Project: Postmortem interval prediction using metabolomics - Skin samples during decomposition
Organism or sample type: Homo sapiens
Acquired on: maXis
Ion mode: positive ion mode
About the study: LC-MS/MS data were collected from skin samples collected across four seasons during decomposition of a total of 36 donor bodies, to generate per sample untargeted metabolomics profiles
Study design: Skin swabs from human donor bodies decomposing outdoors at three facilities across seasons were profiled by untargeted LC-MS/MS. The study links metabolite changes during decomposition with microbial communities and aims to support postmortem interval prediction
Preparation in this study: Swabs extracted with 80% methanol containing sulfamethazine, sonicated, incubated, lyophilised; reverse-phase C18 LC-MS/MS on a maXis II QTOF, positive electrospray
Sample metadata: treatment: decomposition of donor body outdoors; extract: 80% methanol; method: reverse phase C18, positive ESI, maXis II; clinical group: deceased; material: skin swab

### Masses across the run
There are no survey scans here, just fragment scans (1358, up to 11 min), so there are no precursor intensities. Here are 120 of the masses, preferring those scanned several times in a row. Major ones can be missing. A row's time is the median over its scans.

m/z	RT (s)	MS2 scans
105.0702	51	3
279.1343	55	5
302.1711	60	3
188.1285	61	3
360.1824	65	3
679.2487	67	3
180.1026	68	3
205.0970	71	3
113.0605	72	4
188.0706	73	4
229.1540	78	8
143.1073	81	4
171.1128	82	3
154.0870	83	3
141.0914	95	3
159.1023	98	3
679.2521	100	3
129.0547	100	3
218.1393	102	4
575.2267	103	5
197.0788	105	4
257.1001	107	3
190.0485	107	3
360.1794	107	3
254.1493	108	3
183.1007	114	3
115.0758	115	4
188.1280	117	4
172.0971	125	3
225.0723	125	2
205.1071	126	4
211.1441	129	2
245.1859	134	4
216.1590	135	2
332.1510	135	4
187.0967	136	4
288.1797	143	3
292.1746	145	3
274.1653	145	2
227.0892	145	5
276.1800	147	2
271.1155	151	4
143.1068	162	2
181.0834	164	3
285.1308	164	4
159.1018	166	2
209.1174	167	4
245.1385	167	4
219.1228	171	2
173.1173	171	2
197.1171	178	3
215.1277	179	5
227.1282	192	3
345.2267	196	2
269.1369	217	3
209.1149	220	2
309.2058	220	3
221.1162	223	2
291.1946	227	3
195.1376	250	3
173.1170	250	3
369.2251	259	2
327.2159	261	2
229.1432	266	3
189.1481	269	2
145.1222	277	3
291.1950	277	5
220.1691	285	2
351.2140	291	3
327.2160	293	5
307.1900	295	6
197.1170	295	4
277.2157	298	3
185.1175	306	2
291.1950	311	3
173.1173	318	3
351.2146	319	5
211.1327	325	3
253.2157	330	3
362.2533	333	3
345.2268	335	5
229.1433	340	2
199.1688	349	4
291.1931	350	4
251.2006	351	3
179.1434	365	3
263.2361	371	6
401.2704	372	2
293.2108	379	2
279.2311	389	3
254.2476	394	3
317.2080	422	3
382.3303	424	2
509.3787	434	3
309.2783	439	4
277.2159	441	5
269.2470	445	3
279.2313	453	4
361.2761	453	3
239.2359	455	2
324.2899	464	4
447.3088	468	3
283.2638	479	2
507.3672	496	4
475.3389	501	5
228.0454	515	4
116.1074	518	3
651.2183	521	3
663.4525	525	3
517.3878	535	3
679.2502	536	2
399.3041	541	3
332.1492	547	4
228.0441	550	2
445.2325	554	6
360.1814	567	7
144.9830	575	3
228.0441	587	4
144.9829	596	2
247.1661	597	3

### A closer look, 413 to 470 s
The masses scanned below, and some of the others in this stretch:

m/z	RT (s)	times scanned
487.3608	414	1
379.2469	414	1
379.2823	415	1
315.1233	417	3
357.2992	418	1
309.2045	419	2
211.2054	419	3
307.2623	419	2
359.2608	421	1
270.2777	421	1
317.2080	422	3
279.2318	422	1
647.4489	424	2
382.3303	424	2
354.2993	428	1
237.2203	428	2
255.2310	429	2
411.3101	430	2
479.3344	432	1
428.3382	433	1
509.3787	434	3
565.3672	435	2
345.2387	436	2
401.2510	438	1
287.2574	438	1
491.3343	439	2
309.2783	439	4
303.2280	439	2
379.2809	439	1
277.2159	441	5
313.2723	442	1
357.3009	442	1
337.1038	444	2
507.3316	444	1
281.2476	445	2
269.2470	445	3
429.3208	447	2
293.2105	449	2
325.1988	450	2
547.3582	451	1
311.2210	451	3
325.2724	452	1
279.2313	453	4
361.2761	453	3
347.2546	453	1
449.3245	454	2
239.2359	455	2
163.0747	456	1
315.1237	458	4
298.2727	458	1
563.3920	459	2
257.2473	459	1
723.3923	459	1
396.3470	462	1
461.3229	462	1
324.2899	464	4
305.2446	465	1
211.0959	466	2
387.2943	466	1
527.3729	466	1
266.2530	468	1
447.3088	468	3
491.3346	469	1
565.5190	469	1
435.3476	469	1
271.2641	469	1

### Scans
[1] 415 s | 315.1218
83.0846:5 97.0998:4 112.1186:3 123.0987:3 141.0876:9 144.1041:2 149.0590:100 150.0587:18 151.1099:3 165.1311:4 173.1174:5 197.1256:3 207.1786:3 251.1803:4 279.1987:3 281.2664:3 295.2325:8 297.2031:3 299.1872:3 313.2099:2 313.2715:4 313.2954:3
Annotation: [M+H]+ of C18H18O5; best candidate, uncertain: Diethylene glycol dibenzoate, O=C(OCCOCCOC(=O)c1ccccc1)c1ccccc1. This scan alone may not settle the call.
Possible structures for C18H18O5 [M+H]+ (probability): Diethylene glycol dibenzoate, O=C(OCCOCCOC(=O)c1ccccc1)c1ccccc1, p=0.62 | none of these, p=0.38
Fragment ions: 83.0846 C6H11+ | 149.0590 C9H9O2+

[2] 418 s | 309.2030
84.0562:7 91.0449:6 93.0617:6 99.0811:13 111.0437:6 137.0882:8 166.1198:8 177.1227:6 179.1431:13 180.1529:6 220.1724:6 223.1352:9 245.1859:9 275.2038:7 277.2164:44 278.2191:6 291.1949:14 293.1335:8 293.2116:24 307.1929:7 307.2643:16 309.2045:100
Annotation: Best ion formula, uncertain: C18H29O4+. This scan alone may not settle the call.

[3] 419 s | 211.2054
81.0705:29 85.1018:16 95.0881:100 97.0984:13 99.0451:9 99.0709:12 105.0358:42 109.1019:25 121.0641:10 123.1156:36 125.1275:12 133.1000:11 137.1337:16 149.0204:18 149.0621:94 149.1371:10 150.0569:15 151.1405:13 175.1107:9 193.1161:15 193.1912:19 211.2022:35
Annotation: Composition C14H27O+; not identified further. This scan alone may not settle the call. Much of the strong signal is not assigned to this ion.

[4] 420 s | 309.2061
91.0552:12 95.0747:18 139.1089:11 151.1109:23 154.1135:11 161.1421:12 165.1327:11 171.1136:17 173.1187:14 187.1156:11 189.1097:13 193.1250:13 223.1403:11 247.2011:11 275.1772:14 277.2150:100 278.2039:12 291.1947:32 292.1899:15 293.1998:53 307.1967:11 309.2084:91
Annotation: Best ion formula, uncertain: C18H29O4+.

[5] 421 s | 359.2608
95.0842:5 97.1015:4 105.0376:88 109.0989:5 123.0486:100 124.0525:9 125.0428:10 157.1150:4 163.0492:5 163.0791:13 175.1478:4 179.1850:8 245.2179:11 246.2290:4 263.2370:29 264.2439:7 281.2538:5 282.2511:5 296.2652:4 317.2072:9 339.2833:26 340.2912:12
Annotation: Tentative formulas, best first: C20H39O3S+ 0.19.

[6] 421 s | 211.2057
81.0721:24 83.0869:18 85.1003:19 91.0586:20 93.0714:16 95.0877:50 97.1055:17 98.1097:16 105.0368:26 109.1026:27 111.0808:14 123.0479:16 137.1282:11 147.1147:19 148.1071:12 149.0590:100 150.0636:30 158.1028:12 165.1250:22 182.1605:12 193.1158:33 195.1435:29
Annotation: Composition C14H27O+; not identified further. This scan alone may not settle the call. Much of the strong signal is not assigned to this ion.

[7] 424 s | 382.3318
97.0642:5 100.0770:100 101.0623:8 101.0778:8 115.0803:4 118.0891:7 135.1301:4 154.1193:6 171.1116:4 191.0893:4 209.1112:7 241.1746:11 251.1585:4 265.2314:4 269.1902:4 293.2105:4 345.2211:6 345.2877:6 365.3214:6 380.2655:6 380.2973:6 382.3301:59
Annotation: Ion C23H44NO3+, likely [M+H]+ of C23H43NO3; structure open.
Fragment ions: 97.0642 C6H9O+ | 100.0770 C5H10NO+ | 382.3301 precursor

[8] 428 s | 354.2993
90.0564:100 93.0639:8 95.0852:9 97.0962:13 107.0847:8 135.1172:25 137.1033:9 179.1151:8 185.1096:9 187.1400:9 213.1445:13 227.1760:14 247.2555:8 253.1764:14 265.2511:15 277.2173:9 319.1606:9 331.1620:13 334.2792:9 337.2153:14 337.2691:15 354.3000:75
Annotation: Composition C21H40NO3+; not identified further.
Fragment ions: 90.0564 C3H8NO2+ | 95.0852 C7H11+ | 107.0847 C8H11+ | 135.1172 C10H15+ | 265.2511 C18H33O+ loss of C3H7NO2 | 277.2173 C18H29O2+ | 354.3000 precursor

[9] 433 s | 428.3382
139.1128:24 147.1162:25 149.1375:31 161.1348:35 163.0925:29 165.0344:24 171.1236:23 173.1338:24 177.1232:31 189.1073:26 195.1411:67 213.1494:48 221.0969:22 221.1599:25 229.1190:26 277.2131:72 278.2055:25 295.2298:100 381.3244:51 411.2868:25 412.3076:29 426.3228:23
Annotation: Best ion formula, uncertain: C24H46NO5+. This ion alone may not settle the call. Much of the strong signal is not assigned to this ion.

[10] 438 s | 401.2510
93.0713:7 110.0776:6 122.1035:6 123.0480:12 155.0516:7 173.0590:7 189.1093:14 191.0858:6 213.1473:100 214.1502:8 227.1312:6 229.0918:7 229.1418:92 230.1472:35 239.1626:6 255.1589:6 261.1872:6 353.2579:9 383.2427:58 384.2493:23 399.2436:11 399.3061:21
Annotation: Losses from the precursor: H2O to 383.2427. Fragments with one fitting formula: 93.0713 C7H9+.

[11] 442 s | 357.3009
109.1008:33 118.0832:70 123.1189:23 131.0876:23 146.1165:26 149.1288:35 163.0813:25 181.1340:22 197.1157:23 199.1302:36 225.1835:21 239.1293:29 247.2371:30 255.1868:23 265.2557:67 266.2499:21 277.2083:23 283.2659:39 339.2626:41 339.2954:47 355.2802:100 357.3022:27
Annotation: Composition C21H41O4+; not identified further. This scan alone may not settle the call. Much of the strong signal is not assigned to this ion.

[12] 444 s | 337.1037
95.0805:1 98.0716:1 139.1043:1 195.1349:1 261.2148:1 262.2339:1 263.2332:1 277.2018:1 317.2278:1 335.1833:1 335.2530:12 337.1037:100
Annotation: Composition C18H18NaO5+; not identified further. This ion alone may not settle the call.

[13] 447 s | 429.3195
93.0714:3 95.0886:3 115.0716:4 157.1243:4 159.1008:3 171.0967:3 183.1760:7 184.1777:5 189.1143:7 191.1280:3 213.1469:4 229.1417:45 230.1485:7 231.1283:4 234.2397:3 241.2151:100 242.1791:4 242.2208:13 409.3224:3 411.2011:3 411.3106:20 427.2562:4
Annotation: Best ion formula, uncertain: C24H45O6+.
Fragment ions: 183.1760 C12H23O+ | 189.1143 C9H17O4+ | 213.1469 C12H21O3+ | 229.1417 C12H21O4+ | 241.2151 C15H29O2+ | 411.3106 C24H43O5+ loss of H2O

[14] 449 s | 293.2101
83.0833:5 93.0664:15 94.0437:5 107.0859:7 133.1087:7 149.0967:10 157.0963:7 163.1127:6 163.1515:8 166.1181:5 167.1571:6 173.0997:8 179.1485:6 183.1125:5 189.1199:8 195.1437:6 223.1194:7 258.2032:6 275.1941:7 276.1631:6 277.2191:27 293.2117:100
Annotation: Best ion formula, uncertain: C18H29O3+.

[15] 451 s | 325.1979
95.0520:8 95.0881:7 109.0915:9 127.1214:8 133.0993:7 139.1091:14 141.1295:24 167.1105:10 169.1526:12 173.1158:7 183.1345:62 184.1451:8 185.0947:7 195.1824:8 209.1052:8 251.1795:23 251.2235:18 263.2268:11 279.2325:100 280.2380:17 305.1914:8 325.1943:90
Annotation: Fragments with one fitting formula: 127.1214 C7H15N2+.

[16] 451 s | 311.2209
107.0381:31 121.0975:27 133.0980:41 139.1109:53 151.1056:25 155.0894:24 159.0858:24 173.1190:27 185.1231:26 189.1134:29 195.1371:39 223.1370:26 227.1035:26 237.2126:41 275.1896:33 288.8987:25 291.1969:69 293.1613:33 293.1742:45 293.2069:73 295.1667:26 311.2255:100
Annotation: Best ion formula, uncertain: C18H31O4+. This scan alone may not settle the call. Much of the strong signal is not assigned to this ion.

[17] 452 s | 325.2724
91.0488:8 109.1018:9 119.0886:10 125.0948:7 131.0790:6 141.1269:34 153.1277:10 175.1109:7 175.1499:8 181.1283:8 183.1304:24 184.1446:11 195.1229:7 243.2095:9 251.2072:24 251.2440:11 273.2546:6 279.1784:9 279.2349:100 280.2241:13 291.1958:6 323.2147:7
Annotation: Best ion formula, uncertain: C20H37O3+.
Fragment ions: 109.1018 C8H13+ | 125.0948 C8H13O+ | 141.1269 C9H17O+ | 153.1277 C10H17O+ | 175.1109 C12H15O+ | 175.1499 C13H19+ | 243.2095 C18H27+ | 279.2349 C18H31O2+ loss of C2H6O

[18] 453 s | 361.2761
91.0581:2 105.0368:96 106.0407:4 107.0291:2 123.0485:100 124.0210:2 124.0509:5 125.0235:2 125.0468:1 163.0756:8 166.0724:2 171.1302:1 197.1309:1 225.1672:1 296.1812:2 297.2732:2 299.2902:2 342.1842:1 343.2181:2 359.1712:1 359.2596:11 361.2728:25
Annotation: Tentative formulas, best first: C20H41O3S+ 0.26.

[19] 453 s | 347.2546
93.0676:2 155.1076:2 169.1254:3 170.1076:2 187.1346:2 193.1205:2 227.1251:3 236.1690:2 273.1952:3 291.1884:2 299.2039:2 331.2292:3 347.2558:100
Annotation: Best ion formula, uncertain: C20H36NaO3+. This ion alone may not settle the call.

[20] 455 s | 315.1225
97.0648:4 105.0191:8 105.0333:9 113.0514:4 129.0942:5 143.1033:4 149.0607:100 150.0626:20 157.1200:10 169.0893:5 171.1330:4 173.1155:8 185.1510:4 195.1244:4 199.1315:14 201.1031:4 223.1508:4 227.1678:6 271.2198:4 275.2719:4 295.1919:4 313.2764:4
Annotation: [M+H]+ of C18H18O5, probably Diethylene glycol dibenzoate, O=C(OCCOCCOC(=O)c1ccccc1)c1ccccc1. This scan alone may not settle the call.
Possible structures for C18H18O5 [M+H]+ (probability): Diethylene glycol dibenzoate, O=C(OCCOCCOC(=O)c1ccccc1)c1ccccc1, p=0.86 | none of these, p=0.14
Fragment ions: 97.0648 C6H9O+ | 105.0191 C3H5O4+ | 105.0333 C7H5O+ benzoyl | 149.0607 C9H9O2+

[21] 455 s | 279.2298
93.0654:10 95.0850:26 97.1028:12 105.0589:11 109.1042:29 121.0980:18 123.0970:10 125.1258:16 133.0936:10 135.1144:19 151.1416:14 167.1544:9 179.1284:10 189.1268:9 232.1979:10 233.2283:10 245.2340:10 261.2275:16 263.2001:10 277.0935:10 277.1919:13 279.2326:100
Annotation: Best ion formula, uncertain: C18H31O2+. This scan alone may not settle the call.

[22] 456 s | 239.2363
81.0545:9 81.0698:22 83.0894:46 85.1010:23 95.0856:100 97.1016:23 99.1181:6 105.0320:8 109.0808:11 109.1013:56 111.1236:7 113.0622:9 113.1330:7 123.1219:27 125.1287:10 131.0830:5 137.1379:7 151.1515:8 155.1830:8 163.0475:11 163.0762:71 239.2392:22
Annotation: Composition C16H31O+; not identified further. This scan alone may not settle the call.
Fragment ions: 81.0698 C6H9+ | 85.1010 C6H13+ | 95.0856 C7H11+ | 97.1016 C7H13+ | 99.1181 C7H15+ | 109.1013 C8H13+ | 113.1330 C8H17+ | 239.2392 precursor

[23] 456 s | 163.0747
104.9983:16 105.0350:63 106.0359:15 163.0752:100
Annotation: Composition C10H11O2+; not identified further. This scan alone may not settle the call.
Possible structures for C10H10O2 [M+H]+ (probability): Benzoylacetone, CC(=O)CC(=O)c1ccccc1, p=0.26 | Allyl benzoate, C=CCOC(=O)c1ccccc1, p=0.18 | none of these, p=0.56
Fragment ions: 105.0350 C7H5O+ loss of C3H6O | 163.0752 precursor

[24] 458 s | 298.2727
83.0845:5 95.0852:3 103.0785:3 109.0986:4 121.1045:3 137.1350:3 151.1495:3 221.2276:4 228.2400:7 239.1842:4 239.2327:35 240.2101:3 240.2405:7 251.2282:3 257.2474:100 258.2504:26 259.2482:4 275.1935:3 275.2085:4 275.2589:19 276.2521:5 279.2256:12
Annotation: Best ion formula, uncertain: C18H36NO2+. This scan alone may not settle the call.
Fragment ions: 83.0845 C6H11+ | 257.2474 C16H33O2+ loss of C2H3N

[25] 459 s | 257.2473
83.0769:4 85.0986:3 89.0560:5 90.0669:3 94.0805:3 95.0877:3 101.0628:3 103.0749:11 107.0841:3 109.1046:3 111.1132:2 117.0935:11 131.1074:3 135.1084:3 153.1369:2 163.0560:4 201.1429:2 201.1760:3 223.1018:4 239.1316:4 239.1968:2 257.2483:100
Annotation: Ion C16H33O2+, likely [M+H]+ of C16H32O2; structure open.

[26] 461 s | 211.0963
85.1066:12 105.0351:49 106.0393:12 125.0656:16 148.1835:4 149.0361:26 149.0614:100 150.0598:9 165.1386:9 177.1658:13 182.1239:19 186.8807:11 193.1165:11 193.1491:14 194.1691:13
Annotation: [M+H]+ of C11H14O4, probably 2-(2-Hydroxyethoxy)ethyl benzoate, O=C(OCCOCCO)c1ccccc1. This scan alone may not settle the call.
Possible structures for C11H14O4 [M+H]+ (probability): 2-(2-Hydroxyethoxy)ethyl benzoate, O=C(OCCOCCO)c1ccccc1, p=0.71 | none of these, p=0.29
Fragment ions: 105.0351 C7H5O+ benzoyl | 149.0614 C9H9O2+ loss of C2H6O2

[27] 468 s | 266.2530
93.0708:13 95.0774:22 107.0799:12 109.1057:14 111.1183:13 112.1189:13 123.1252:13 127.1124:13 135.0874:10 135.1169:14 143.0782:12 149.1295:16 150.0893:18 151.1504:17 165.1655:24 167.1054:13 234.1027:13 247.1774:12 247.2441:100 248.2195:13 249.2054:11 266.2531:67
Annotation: Fragments with one fitting formula: 107.0799 C3H11N2O2+.

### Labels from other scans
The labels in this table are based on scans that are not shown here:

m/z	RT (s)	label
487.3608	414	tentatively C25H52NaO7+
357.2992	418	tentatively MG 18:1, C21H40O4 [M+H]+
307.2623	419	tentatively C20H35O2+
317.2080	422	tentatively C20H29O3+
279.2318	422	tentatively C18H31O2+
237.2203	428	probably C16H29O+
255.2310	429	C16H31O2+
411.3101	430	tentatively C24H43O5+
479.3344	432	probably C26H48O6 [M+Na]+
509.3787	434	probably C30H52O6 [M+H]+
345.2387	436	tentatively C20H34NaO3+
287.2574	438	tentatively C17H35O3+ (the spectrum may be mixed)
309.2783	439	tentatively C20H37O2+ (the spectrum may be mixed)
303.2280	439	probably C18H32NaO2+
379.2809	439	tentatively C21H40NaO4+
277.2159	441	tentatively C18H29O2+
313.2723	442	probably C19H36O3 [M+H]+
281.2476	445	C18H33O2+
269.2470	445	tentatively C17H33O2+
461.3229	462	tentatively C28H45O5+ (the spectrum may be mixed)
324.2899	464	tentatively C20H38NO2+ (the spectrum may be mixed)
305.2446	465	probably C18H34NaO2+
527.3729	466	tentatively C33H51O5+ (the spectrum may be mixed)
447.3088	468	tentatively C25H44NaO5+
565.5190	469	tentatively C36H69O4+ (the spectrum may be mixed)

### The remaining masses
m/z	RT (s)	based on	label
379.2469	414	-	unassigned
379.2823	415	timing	probably [M+Na]+ of the molecule that gives 357.2992 (tentatively MG 18:1)
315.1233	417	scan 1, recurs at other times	tentatively Diethylene glycol dibenzoate, C18H18O5 [M+H]+, usually a lab contaminant (perhaps background, or a peak's tail)
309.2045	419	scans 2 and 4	tentatively C18H29O4+
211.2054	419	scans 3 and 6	probably C14H27O+ (the spectrum may be mixed)
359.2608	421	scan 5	unassigned
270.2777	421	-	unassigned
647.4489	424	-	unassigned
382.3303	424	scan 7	probably C23H43NO3 [M+H]+
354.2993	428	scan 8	C21H40NO3+
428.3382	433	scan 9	tentatively C24H46NO5+ (the spectrum may be mixed)
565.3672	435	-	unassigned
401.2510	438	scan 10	unassigned
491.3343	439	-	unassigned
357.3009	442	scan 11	probably C21H41O4+ (the spectrum may be mixed)
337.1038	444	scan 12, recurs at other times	probably C18H18NaO5+ (perhaps background, or a peak's tail)
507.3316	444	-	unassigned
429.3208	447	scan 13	tentatively C24H45O6+
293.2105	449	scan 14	tentatively C18H29O3+
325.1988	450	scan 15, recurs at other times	unassigned (perhaps background, or a peak's tail)
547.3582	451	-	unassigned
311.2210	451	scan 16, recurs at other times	tentatively C18H31O4+ (the spectrum may be mixed) (perhaps background, or a peak's tail)
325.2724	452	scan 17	tentatively C20H37O3+
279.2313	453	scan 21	tentatively C18H31O2+
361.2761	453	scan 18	unassigned
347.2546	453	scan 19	tentatively C20H36NaO3+
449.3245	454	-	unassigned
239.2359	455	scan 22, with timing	probably [M+H-H2O]+ of the molecule that gives 257.2473 (C16H32O2)
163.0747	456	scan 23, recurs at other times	probably C10H11O2+ (perhaps background, or a peak's tail)
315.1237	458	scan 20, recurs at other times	likely Diethylene glycol dibenzoate, C18H18O5 [M+H]+, usually a lab contaminant (perhaps background, or a peak's tail)
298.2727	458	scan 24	tentatively C18H36NO2+
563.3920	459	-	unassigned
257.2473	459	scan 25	probably C16H32O2 [M+H]+
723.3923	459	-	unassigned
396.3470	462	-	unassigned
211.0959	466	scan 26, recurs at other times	likely 2-(2-Hydroxyethoxy)ethyl benzoate, C11H14O4 [M+H]+, usually a lab contaminant (perhaps background, or a peak's tail)
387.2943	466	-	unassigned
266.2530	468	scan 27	unassigned
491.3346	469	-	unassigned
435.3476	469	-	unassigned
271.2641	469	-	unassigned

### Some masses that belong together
- At 418 s, 2 masses probably come from one molecule, tentatively MG 18:1 (C21H40O4): 357.2992 [M+H]+ and 379.2823 [M+Na]+.
- At 459 s, 2 masses probably come from one molecule, C16H32O2: 257.2473 [M+H]+ and 239.2359 [M+H-H2O]+.